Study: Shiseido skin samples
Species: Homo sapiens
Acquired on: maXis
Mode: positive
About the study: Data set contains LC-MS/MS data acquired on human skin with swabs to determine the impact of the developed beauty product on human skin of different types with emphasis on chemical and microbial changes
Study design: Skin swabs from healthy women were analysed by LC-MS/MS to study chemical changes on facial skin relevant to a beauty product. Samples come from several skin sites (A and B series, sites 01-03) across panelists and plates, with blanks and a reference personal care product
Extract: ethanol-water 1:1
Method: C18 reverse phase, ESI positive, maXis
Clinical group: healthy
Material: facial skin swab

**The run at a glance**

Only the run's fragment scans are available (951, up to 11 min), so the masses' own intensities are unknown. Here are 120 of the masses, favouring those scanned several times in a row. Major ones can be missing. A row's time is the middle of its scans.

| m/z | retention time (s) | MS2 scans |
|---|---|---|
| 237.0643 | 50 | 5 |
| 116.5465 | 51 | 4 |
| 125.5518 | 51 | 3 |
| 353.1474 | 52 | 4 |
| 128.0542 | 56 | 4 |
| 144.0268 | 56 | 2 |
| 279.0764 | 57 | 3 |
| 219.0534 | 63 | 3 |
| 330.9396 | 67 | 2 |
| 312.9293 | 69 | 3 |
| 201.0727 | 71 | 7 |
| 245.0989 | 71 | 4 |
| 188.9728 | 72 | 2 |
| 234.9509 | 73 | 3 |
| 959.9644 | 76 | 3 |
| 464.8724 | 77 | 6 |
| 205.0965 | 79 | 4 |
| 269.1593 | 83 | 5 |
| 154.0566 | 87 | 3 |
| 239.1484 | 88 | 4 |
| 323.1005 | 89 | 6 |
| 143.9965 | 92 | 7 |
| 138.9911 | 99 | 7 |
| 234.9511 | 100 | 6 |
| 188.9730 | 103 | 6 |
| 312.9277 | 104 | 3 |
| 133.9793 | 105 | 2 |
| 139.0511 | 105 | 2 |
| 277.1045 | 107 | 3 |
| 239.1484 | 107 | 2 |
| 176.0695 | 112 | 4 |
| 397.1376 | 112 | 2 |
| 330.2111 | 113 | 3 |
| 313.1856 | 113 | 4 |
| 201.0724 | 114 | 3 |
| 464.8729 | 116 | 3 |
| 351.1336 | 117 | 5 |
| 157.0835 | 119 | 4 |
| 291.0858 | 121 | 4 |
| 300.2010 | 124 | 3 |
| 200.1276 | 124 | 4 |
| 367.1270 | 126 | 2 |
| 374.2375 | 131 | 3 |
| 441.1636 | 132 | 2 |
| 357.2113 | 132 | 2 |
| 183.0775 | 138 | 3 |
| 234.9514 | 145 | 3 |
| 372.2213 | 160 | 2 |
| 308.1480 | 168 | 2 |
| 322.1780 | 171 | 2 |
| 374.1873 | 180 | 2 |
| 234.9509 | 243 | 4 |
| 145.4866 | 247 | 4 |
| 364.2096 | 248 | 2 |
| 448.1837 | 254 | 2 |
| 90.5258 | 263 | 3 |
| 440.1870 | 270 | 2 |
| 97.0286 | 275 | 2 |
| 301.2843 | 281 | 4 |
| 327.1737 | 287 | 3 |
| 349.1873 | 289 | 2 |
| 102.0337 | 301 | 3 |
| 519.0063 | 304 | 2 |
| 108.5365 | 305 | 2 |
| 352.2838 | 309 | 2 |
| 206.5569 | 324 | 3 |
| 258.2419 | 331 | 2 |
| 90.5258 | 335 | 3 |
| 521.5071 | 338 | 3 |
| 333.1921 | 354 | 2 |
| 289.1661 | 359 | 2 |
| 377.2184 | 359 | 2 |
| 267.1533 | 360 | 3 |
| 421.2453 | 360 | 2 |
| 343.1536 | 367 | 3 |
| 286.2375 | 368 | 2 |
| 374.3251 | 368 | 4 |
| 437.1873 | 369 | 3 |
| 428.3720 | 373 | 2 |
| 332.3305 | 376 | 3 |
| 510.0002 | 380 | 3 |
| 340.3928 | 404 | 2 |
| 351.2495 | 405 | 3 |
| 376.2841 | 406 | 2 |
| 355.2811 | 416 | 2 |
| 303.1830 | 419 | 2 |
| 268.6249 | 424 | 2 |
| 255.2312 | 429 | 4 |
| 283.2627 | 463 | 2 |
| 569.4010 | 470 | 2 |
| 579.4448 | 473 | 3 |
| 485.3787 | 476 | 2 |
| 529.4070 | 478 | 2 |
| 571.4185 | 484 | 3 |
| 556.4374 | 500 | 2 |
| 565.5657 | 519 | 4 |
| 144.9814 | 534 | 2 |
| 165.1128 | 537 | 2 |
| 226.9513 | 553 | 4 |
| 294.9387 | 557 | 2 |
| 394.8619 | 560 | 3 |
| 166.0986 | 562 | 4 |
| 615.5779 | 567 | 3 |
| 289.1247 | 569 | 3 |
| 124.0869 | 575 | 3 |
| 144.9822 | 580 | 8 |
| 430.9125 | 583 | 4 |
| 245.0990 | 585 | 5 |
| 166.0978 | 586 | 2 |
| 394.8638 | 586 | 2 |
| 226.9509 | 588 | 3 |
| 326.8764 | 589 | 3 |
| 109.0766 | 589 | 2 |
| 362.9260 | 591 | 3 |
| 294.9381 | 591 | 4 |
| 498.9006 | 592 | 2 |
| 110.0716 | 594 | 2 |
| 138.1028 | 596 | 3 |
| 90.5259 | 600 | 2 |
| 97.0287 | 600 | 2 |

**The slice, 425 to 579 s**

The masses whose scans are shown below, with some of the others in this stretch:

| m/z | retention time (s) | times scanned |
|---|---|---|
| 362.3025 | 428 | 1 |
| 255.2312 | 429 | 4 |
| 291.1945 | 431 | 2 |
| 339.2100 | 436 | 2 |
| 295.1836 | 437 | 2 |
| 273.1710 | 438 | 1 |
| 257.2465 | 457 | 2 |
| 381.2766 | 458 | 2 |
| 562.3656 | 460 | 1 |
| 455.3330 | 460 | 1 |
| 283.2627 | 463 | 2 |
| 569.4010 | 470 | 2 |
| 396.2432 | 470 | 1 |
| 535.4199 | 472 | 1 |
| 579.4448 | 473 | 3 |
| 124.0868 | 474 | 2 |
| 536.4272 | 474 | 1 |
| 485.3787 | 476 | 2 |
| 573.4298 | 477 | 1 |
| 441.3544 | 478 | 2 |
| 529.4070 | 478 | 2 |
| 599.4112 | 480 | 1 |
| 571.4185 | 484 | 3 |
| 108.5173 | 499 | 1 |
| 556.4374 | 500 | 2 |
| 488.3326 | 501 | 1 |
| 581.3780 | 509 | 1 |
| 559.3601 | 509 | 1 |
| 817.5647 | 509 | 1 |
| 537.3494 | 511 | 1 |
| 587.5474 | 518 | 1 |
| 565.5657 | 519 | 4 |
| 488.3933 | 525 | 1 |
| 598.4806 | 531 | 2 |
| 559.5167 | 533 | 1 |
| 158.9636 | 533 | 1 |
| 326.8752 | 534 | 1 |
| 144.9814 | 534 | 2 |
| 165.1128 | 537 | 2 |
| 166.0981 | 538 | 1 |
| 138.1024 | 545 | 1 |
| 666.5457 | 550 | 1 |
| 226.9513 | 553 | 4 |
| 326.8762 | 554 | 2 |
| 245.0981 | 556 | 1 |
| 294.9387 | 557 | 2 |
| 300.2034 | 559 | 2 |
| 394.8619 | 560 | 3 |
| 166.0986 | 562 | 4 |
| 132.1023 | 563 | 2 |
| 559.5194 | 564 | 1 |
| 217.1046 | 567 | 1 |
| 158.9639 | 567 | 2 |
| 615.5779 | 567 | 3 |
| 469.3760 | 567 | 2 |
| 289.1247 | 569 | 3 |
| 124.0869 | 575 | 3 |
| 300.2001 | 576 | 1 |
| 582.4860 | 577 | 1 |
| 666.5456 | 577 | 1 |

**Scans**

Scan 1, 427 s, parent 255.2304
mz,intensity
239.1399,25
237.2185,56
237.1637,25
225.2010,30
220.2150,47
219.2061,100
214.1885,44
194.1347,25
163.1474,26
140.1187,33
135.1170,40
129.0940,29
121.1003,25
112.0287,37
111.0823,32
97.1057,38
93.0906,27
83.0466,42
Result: Ion formula probably C16H31O2+. Some main peaks are unassigned, so the spectrum may be mixed.

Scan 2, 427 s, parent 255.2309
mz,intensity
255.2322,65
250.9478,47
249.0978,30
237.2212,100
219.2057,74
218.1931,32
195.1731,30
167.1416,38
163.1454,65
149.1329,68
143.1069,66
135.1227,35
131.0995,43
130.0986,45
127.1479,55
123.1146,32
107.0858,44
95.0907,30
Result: Ion formula probably C16H31O2+. Some main peaks are unassigned, so the spectrum may be mixed.

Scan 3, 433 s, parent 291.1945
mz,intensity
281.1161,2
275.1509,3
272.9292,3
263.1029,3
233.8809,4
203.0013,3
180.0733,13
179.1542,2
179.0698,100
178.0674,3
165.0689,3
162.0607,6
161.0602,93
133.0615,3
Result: Likely Octinoxate, CCCCC(CC)COC(=O)C=Cc1ccc(OC)cc1 (C18H26O3, [M+H]+). This scan alone may not settle the call.
Annotated peaks: 161.0602: C10H9O2+ (piece *C(=O)C=Cc1ccc(OC)cc1); 179.0698: C10H11O3+ (piece *OC(=O)C=Cc1ccc(OC)cc1)
Ranked candidates for C18H26O3 [M+H]+: Octinoxate, CCCCC(CC)COC(=O)C=Cc1ccc(OC)cc1 (0.72); octyl 3-(4-methoxyphenyl)prop-2-enoate, CCCCCCCCOC(=O)C=Cc1ccc(OC)cc1 (0.06); octan-2-yl (E)-3-(4-methoxyphenyl)prop-2-enoate, CCCCCCC(C)OC(=O)C=Cc1ccc(OC)cc1 (0.03); not listed (0.19)

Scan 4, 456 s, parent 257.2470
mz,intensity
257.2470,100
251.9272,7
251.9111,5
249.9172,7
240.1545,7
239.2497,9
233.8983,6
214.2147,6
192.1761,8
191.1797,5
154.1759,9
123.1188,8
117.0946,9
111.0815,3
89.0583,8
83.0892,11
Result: Ion formula probably C16H33O2+. This scan alone may not settle the call.

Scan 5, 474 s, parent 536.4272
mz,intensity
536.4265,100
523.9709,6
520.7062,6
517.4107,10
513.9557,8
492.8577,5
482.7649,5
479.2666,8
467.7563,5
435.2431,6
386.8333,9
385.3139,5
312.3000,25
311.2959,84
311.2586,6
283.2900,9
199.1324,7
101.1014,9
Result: Likely formula C29H58O8 ([M+H]+, ion C29H59O8+). The selected precursor is its M+1 isotope peak.

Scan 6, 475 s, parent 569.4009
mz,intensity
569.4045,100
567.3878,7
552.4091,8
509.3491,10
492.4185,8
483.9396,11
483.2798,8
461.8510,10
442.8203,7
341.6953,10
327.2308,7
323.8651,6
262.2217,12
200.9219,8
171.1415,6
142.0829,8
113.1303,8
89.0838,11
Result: Ion formula probably C30H58NaO8+. This ion alone may not settle the call.

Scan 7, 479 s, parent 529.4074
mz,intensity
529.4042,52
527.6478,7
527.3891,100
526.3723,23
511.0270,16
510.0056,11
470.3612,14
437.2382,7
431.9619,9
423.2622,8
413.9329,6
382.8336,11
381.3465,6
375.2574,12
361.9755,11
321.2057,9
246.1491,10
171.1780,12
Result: Ion formula probably C28H58NaO7+. This ion alone may not settle the call.

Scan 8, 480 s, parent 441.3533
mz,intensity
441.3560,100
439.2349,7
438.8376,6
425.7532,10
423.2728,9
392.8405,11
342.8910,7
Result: Ion formula probably C24H50NaO5+. This ion alone may not settle the call.

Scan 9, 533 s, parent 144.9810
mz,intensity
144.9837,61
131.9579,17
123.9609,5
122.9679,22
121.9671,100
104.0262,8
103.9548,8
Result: Likely iron adduct ion: FeC3H7NO2+. This scan alone may not settle the call.

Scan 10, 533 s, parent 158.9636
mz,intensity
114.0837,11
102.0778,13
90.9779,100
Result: Likely salt cluster ion. This scan alone may not settle the call.

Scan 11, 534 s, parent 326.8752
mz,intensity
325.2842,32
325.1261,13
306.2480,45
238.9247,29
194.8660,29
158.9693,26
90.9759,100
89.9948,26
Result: Likely salt cluster ion: C2H4O4Cl2F3Na3K+. This scan alone may not settle the call.

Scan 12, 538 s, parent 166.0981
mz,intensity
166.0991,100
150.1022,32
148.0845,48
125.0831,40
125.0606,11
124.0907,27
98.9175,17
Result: Likely formula C8H11N3O ([M+H]+, ion C8H12N3O+).

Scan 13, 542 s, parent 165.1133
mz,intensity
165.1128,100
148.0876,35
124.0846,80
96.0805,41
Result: Ion formula probably C8H13N4+.

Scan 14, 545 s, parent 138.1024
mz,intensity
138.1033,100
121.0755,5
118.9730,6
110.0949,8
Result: Likely formula C7H11N3 ([M+H]+, ion C7H12N3+).

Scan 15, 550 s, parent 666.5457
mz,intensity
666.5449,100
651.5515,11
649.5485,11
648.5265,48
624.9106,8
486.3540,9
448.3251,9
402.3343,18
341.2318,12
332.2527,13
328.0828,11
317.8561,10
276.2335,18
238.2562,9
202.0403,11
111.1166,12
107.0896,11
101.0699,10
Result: Low-mass fragments fit 111.1166 C8H15+, 101.0699 C4H9N2O+. Candidate ion formulas, none certain: C36H77NO7P+, score 0.23.

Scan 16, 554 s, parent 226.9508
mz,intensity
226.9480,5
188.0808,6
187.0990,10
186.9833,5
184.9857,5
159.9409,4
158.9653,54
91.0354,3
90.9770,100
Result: Likely salt cluster ion.

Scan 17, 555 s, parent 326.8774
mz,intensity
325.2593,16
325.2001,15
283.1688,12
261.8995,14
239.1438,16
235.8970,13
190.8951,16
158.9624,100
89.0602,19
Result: Likely inorganic or metal-containing ion. This scan alone may not settle the call.

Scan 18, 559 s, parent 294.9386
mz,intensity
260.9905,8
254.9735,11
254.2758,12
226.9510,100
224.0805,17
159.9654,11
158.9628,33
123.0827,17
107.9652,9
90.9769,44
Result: Likely salt cluster ion.

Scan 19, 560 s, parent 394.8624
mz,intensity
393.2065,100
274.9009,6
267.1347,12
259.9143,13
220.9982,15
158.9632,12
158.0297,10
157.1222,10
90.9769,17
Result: Likely inorganic or metal-containing ion. This scan alone may not settle the call.

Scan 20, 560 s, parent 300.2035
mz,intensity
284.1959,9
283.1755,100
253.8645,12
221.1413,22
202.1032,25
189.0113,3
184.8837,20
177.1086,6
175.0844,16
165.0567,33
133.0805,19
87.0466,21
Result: Ion formula probably C12H30NO7+. This scan alone may not settle the call.

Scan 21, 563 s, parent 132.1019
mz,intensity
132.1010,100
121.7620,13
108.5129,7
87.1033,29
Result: Ion formula probably C6H14NO2+. This scan alone may not settle the call.

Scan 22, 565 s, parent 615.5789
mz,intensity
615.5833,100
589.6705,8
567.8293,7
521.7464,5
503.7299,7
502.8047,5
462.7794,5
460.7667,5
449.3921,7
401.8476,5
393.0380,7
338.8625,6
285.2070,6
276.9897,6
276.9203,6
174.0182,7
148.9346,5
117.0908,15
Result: Ion formula probably C38H76N2NaO2+. This ion alone may not settle the call.

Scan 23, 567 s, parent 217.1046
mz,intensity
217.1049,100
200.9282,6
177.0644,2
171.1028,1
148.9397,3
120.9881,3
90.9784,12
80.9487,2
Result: Likely inorganic or metal-containing ion. This scan alone may not settle the call.

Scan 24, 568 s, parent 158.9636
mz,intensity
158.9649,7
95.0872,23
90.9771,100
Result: Likely salt cluster ion. This scan alone may not settle the call.

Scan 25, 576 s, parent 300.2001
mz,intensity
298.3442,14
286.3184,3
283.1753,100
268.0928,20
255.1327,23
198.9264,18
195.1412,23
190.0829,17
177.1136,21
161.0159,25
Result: Ion formula probably C12H30NO7+. This scan alone may not settle the call. Some main peaks are unassigned, so the spectrum may be mixed.

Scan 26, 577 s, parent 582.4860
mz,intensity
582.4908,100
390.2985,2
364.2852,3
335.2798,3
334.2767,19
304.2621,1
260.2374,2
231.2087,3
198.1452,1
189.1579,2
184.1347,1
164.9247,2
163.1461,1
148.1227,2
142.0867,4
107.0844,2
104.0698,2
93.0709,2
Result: Low-mass fragments fit 104.0698 C4H10NO2+, 93.0709 C7H9+.

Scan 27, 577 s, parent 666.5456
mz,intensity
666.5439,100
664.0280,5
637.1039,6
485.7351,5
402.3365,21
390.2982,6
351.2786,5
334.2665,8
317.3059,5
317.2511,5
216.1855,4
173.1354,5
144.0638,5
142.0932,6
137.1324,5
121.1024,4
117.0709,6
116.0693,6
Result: Candidate ion formulas, none certain: C43H72NO4+, score 0.76. The first would be C43H71NO4 as [M+H]+. Assuming C43H72NO4+: peaks explained: 402.3365 C26H44NO2+, 390.2982 C24H40NO3+, 317.3059 C19H41O3+, 317.2511 C21H33O2+, 144.0638 C6H10NO3+, 137.1324 C10H17+, 121.1024 C9H13+, 117.0709 C9H9+, 116.0693 C5H10NO2+.

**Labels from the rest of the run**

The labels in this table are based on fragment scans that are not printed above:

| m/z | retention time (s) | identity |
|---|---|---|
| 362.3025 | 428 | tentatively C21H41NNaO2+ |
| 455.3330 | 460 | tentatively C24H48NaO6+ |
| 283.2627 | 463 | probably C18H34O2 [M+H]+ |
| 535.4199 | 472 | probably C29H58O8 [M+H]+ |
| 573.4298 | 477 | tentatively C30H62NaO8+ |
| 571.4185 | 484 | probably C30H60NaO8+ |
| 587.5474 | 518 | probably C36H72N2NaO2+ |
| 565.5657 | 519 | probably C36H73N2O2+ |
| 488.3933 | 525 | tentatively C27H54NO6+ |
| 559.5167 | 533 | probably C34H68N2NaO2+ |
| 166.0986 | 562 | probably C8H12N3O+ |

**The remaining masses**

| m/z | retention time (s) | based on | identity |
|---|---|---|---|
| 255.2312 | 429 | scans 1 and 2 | tentatively C16H31O2+ (the spectrum may be mixed) |
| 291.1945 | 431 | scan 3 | likely Octinoxate, C18H26O3 [M+H]+, usually a lab contaminant |
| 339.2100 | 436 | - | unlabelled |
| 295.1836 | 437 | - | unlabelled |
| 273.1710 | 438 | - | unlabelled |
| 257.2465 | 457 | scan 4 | tentatively C16H33O2+ |
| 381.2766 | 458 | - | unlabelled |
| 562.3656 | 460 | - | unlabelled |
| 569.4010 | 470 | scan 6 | tentatively C30H58NaO8+ |
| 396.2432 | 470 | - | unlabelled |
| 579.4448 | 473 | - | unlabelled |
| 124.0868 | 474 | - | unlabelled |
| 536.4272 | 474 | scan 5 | perhaps an isotope peak of C29H59O8+ |
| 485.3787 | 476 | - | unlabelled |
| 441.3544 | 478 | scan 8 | tentatively C24H50NaO5+ |
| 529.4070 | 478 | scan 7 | tentatively C28H58NaO7+ |
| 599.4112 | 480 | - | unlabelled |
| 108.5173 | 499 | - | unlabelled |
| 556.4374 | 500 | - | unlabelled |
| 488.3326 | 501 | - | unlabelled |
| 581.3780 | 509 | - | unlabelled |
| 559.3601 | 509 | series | probably an ethoxylated polymer, one of a series 44.026 Da apart in neutral mass |
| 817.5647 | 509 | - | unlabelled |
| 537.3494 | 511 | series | probably an ethoxylated polymer, one of a series 44.026 Da apart in neutral mass |
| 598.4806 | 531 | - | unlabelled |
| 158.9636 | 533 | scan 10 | probably a salt cluster ion |
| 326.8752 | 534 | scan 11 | probably a salt cluster ion |
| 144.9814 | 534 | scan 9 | probably an iron adduct ion |
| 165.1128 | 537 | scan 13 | tentatively C8H13N4+ |
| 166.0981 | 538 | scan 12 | probably C8H11N3O [M+H]+ |
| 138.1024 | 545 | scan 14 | probably C7H11N3 [M+H]+ |
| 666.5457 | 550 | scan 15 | unlabelled |
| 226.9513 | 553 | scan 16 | probably a salt cluster ion |
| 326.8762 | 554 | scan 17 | probably an inorganic or metal-containing ion |
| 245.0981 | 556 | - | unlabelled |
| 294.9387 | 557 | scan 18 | probably a salt cluster ion |
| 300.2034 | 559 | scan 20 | tentatively C12H30NO7+ |
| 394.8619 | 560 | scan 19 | probably an inorganic or metal-containing ion |
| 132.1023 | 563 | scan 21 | tentatively C6H14NO2+ |
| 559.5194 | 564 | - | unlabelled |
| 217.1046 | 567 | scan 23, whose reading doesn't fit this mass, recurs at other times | unlabelled (perhaps background, or a peak's tail) |
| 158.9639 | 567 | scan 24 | probably a salt cluster ion |
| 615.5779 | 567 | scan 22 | tentatively C38H76N2NaO2+ |
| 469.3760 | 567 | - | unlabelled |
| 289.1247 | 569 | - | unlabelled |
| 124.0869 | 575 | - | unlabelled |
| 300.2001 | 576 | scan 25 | tentatively C12H30NO7+ (the spectrum may be mixed) |
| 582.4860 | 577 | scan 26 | unlabelled |
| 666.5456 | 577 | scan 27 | unlabelled |